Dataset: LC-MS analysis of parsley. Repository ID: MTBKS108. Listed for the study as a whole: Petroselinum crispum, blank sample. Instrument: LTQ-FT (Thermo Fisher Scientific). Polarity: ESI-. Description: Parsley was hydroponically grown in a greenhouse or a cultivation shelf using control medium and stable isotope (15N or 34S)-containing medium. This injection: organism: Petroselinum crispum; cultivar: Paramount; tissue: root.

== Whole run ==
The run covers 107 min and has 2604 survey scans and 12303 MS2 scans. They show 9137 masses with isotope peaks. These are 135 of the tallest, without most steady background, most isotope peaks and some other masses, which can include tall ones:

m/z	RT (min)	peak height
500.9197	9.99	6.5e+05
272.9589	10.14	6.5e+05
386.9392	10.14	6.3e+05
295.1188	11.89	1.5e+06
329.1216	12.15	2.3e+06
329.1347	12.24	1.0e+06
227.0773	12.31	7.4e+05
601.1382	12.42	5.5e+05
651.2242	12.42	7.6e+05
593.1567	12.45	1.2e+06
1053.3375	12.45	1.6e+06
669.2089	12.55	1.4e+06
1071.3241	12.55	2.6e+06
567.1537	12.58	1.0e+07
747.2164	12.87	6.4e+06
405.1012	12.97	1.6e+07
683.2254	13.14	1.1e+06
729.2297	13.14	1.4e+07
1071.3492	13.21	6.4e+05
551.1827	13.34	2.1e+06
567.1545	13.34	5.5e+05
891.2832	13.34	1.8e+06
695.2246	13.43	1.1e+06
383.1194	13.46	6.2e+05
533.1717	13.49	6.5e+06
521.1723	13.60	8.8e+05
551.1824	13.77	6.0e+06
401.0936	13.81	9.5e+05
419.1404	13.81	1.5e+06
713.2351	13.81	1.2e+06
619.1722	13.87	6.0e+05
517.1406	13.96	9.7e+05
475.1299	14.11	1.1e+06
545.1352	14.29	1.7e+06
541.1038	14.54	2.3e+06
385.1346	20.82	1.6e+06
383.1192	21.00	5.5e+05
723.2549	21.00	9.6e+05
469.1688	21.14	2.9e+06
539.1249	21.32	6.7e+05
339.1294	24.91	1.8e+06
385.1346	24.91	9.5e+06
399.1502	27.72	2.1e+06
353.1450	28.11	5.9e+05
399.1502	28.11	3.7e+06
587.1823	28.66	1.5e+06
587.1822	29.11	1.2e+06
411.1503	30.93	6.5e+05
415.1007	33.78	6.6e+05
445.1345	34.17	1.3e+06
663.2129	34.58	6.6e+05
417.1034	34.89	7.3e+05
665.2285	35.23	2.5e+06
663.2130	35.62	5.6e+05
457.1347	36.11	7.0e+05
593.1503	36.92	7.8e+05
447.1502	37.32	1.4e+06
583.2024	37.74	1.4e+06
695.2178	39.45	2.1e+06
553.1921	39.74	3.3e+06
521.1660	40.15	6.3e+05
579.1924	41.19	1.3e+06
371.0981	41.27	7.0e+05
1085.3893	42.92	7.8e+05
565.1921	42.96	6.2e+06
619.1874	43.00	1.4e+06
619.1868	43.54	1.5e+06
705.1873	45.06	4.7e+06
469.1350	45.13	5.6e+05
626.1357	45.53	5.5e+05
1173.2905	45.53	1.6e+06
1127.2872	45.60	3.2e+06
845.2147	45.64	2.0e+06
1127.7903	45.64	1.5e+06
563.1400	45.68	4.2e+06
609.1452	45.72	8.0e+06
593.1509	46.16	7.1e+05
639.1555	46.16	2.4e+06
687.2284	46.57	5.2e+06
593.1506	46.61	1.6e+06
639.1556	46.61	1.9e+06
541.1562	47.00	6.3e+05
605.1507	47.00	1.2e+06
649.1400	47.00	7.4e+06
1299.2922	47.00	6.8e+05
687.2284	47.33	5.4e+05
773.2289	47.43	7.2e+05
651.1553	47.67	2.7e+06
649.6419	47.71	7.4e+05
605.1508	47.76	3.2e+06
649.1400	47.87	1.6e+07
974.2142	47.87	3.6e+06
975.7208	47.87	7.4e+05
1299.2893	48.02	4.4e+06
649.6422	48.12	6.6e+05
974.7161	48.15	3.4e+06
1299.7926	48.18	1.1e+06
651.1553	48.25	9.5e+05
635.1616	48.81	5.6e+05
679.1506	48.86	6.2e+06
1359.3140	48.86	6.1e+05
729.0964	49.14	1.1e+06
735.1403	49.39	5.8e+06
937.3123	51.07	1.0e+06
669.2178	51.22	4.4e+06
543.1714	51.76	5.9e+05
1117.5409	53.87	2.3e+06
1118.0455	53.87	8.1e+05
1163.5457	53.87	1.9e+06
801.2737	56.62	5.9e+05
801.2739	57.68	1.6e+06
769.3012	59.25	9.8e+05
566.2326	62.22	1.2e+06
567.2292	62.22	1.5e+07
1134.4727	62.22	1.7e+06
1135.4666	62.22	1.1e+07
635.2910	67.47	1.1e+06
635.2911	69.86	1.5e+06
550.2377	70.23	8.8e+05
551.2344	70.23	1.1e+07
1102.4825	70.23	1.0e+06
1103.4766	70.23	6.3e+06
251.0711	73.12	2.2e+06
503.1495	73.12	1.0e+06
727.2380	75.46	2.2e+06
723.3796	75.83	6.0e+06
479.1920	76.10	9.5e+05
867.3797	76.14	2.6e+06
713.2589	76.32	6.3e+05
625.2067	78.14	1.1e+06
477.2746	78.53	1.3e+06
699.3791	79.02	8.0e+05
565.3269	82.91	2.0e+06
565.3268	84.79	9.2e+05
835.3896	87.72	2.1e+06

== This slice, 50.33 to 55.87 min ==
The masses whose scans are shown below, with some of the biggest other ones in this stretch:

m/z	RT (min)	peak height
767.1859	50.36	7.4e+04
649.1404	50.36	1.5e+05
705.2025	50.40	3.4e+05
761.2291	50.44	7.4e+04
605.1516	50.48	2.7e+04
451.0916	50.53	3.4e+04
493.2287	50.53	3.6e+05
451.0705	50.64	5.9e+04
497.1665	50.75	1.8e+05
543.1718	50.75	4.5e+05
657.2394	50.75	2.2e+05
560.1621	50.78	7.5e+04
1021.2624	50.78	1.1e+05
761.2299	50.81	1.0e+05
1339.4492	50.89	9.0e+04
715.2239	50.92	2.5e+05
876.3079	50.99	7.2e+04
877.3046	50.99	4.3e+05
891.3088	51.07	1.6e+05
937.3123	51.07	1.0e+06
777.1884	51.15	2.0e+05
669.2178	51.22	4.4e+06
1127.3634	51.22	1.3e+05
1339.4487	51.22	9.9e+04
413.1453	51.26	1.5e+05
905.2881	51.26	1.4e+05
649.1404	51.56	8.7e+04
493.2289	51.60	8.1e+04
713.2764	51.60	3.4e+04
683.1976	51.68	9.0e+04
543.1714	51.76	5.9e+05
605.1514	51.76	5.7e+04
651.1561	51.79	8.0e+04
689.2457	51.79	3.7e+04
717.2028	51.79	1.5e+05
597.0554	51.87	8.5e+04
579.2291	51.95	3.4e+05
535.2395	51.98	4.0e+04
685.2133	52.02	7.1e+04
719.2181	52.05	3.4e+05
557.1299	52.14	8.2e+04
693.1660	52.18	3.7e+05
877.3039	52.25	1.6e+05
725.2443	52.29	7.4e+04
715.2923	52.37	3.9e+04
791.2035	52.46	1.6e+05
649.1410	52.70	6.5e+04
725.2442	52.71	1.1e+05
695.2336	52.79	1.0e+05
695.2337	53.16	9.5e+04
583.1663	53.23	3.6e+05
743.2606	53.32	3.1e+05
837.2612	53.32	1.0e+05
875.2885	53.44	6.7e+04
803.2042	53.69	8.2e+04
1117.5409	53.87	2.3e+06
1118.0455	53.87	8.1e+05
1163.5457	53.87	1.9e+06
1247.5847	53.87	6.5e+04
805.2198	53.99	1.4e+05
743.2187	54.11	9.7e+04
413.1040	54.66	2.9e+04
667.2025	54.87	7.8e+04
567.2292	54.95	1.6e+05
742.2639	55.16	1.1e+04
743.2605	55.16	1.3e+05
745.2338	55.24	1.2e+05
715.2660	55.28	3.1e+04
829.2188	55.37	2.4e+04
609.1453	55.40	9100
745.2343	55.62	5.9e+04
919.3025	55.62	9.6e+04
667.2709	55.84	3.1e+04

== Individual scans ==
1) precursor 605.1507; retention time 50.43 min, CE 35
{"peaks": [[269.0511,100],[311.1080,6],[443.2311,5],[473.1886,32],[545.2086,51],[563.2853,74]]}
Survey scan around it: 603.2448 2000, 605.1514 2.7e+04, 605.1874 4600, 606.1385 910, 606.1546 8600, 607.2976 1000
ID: Best ion formula, uncertain: C28H29O15-. This scan alone may not settle the call. Much of the strong signal is not assigned to this ion.

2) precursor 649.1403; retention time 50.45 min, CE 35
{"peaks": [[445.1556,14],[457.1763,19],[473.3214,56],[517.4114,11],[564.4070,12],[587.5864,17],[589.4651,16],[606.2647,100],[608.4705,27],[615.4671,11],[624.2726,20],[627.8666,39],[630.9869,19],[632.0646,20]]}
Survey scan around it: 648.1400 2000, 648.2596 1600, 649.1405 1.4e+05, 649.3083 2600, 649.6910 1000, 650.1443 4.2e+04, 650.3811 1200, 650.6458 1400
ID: Best ion formula, uncertain: C29H29O17-. Much of the strong signal is not assigned to this ion.

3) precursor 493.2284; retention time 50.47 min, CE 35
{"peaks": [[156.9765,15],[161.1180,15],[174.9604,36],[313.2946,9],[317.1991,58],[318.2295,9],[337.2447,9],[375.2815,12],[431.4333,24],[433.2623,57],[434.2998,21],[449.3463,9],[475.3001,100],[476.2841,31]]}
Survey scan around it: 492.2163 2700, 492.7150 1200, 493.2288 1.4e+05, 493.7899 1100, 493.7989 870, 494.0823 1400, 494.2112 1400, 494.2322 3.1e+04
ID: Best ion formula, uncertain: C22H37O12-. Much of the strong signal is not assigned to this ion.

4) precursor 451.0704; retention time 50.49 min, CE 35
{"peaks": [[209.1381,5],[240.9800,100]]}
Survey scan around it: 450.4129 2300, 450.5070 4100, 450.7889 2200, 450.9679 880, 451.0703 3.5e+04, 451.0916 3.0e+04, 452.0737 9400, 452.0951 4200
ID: Reads as inorganic or metal-containing ion. Confidence 0.65. The spectrum may be mixed.

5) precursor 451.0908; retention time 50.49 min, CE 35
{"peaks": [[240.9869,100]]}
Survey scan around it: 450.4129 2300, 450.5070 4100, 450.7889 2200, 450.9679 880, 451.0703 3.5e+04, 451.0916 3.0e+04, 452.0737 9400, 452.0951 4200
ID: Reads as inorganic or metal-containing ion. Confidence 0.65. The spectrum may be mixed.

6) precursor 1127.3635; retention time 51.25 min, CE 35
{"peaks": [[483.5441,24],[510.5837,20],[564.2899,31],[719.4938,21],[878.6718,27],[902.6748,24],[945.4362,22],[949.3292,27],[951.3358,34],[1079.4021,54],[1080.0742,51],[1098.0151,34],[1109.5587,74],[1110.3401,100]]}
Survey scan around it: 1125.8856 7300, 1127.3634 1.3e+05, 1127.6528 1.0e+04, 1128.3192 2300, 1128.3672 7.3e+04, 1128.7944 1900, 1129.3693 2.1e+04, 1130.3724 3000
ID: Precursor loses NH3 to 1110.3401, C6H8O6 to 951.3358.

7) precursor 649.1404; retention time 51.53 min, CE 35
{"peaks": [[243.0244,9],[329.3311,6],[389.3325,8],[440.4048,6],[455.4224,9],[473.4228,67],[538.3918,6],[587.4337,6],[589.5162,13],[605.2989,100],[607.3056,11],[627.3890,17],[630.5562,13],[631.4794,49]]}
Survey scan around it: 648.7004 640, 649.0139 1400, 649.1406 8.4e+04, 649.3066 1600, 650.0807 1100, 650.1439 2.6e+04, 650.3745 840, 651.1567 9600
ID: Best ion formula, uncertain: C29H29O17-. Much of the strong signal is not assigned to this ion.

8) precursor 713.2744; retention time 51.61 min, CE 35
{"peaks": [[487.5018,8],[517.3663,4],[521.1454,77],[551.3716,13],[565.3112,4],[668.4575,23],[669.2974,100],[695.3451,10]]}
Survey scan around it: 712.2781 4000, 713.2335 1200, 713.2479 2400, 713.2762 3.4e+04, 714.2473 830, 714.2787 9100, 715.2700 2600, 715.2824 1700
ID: Unassigned.

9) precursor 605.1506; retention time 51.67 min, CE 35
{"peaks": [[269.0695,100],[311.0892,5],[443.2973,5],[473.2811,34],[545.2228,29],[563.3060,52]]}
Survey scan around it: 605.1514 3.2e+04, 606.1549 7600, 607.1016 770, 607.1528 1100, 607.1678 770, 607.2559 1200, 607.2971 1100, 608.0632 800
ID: The ion is C28H29O15-. This scan alone may not settle the call. Much of the strong signal is not assigned to this ion.

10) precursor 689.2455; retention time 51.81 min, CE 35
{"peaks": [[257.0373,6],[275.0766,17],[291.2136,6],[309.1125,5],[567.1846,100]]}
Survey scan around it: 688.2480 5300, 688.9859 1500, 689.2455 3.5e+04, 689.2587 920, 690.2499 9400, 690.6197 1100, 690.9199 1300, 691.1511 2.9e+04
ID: Tentative formulas, best first: C26H47N2O15P2-, score 0.13.

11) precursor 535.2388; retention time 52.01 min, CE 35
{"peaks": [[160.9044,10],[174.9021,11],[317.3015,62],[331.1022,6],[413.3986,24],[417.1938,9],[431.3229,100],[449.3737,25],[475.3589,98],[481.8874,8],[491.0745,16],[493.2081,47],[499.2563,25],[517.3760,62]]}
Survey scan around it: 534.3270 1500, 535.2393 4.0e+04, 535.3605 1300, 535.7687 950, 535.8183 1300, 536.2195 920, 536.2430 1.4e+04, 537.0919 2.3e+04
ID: Best ion formula, uncertain: C24H39O13-. This scan alone may not settle the call. Much of the strong signal is not assigned to this ion.

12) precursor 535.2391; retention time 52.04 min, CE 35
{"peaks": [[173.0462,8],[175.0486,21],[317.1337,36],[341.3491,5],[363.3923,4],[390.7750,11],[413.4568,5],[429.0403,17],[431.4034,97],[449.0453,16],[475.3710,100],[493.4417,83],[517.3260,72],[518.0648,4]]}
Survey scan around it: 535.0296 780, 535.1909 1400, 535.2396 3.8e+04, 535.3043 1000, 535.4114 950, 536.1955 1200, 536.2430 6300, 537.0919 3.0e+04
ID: Best ion formula, uncertain: C24H39O13-. This scan alone may not settle the call. Much of the strong signal is not assigned to this ion.

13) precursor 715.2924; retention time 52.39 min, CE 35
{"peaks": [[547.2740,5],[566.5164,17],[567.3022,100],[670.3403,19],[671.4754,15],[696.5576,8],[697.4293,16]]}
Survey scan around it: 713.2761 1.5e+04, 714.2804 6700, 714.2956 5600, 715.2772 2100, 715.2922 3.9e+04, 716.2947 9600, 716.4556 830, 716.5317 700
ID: Tentative formulas, best first: C32H47N2O16-, score 0.10.

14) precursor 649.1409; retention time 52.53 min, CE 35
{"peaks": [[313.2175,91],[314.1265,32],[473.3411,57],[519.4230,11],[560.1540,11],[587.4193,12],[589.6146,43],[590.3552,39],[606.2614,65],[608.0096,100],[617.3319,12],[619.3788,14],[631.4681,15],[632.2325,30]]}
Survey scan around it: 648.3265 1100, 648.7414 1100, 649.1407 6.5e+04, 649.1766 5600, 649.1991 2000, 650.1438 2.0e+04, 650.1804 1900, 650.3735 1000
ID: Best ion formula, uncertain: C29H29O17-. Much of the strong signal is not assigned to this ion.

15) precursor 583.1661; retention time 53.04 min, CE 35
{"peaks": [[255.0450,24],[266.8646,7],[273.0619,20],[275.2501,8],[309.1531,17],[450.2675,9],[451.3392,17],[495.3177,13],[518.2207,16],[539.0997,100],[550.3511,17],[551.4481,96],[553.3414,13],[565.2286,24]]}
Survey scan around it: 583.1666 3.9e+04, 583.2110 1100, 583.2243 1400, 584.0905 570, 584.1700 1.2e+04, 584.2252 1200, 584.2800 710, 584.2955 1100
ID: Best ion formula, uncertain: C26H31O15-. Much of the strong signal is not assigned to this ion.

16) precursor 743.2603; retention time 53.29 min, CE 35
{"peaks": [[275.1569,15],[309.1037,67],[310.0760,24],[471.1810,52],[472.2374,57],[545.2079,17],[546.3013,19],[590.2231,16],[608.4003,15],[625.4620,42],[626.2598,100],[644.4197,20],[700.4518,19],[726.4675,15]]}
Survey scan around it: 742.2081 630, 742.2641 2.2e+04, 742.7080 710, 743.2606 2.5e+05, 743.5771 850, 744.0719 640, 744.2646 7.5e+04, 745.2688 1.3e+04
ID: Tentative formulas, best first: C24H48N4O20P-, score 0.41.

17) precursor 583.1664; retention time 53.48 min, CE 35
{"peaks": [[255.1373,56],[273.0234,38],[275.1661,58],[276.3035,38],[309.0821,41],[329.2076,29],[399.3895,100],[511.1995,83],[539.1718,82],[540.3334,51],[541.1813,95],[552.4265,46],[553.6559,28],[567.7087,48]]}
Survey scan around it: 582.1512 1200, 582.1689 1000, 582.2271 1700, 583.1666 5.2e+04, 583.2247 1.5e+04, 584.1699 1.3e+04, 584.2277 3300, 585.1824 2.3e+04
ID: Best ion formula, uncertain: C26H31O15-. Much of the strong signal is not assigned to this ion.

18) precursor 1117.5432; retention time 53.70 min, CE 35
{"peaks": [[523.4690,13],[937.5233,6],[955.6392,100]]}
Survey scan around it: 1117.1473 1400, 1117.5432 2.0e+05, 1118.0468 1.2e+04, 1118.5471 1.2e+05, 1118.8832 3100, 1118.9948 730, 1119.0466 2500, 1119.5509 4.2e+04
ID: Best ion formula, uncertain: C54H85O24-. Much of the strong signal is not assigned to this ion.

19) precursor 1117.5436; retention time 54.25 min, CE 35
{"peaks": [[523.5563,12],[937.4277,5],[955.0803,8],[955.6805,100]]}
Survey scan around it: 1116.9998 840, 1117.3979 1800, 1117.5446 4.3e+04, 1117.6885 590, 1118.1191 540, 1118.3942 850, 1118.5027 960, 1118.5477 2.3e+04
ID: Best ion formula, uncertain: C54H85O24-. Much of the strong signal is not assigned to this ion.

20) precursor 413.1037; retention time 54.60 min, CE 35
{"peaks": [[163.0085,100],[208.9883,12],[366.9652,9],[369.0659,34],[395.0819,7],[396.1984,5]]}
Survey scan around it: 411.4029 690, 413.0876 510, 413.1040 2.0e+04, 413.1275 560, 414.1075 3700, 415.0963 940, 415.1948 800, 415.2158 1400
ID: Not annotated.

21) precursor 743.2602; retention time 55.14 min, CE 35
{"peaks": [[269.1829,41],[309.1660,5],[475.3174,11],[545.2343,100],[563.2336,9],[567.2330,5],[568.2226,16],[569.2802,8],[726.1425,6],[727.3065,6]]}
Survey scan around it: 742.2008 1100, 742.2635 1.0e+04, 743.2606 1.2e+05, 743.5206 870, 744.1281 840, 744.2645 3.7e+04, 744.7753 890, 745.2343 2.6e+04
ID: Tentative formulas, best first: C35H43N4O12S-, score 0.10.

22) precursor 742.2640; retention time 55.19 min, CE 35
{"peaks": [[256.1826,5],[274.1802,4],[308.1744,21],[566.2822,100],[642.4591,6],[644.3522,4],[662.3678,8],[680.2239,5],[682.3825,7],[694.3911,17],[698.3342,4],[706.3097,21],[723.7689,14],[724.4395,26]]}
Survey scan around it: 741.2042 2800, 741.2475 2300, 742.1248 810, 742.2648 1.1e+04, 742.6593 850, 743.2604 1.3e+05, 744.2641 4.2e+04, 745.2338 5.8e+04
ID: No confident match or formula.

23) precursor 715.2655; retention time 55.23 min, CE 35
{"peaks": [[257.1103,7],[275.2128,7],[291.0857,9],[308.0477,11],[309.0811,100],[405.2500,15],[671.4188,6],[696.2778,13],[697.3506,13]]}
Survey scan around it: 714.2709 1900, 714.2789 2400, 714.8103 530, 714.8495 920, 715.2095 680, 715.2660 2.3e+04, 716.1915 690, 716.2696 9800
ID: Tentative formulas, best first: C34H43N4O11S-, score 0.08.

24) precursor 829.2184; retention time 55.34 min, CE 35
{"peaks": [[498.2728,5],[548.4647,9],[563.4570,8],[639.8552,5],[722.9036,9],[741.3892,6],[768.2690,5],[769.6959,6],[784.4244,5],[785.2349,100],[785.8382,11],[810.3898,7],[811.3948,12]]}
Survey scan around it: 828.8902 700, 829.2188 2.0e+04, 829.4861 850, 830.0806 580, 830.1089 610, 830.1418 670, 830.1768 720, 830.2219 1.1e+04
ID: Best ion formula, uncertain: C39H41O20-.

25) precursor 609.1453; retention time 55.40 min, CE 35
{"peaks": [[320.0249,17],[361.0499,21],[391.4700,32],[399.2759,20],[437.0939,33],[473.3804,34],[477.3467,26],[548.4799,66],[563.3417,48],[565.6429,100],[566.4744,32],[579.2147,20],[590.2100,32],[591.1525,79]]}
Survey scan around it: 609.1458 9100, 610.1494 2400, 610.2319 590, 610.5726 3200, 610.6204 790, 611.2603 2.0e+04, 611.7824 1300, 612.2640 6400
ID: Best ion formula, uncertain: C27H29O16-. Much of the strong signal is not assigned to this ion.

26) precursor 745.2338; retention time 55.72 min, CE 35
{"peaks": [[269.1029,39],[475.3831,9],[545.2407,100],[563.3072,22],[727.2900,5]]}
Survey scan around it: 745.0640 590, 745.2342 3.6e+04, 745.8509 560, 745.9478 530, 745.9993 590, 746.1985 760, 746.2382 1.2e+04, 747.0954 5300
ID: Tentative formulas, best first: C28H47N2O17P2-, score 0.11.

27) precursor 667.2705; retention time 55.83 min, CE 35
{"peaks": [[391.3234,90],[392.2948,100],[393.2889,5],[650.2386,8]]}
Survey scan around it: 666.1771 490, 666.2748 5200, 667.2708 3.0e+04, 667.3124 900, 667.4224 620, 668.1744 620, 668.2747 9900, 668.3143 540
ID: Not annotated.

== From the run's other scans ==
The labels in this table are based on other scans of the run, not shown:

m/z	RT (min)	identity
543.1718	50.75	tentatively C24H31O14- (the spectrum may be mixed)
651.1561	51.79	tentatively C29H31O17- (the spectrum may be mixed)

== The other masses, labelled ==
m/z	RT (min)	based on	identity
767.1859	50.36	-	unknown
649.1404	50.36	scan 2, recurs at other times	tentatively C29H29O17- (the spectrum may be mixed) (perhaps background, or a peak's tail)
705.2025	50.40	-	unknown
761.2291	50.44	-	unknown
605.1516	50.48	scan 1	tentatively C28H29O15- (the spectrum may be mixed)
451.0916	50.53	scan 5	probably an inorganic or metal-containing ion
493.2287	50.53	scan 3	tentatively C22H37O12- (the spectrum may be mixed)
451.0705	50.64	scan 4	probably an inorganic or metal-containing ion
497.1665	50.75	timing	probably [M-H]- of the molecule that gives 543.1718 (tentatively C23H30O12)
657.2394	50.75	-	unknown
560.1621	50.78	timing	probably [M+NO3]- of the molecule that gives 543.1718 (tentatively C23H30O12)
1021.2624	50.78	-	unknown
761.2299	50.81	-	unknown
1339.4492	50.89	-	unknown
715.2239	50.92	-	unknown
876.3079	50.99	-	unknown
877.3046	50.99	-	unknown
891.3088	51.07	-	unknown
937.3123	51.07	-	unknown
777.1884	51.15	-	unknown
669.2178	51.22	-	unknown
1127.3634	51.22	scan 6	unknown
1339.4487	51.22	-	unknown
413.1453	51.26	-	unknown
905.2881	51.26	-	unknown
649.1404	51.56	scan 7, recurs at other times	tentatively C29H29O17- (the spectrum may be mixed) (perhaps background, or a peak's tail)
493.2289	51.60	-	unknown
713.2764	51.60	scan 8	unknown
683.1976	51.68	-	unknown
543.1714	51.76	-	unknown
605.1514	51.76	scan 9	probably C28H29O15- (the spectrum may be mixed)
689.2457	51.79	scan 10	unknown
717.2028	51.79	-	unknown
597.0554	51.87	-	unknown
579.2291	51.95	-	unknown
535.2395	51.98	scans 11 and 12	tentatively C24H39O13- (the spectrum may be mixed)
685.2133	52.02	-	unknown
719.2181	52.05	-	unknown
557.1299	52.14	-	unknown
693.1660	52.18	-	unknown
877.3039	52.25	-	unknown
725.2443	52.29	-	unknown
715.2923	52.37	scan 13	unknown
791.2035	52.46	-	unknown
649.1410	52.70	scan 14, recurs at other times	tentatively C29H29O17- (the spectrum may be mixed) (perhaps background, or a peak's tail)
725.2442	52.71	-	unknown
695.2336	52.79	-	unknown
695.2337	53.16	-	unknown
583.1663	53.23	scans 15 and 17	tentatively C26H31O15- (the spectrum may be mixed)
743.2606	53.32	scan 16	unknown
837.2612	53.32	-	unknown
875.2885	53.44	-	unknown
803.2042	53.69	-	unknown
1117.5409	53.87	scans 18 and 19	tentatively C54H85O24- (the spectrum may be mixed)
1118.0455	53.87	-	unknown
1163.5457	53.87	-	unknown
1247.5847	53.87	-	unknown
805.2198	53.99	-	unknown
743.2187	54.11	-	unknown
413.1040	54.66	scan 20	unknown
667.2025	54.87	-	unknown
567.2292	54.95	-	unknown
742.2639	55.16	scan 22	unknown
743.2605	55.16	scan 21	unknown
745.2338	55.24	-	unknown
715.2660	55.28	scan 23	unknown
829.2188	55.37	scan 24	tentatively C39H41O20-
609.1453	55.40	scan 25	tentatively C27H29O16- (the spectrum may be mixed)
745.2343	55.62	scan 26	unknown
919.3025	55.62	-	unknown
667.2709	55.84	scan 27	unknown

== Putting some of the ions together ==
- At 50.75 min, 3 masses probably come from one molecule, C23H30O12: 543.1718 [M+HCOO]-, 497.1665 [M-H]- and 560.1621 [M+NO3]-.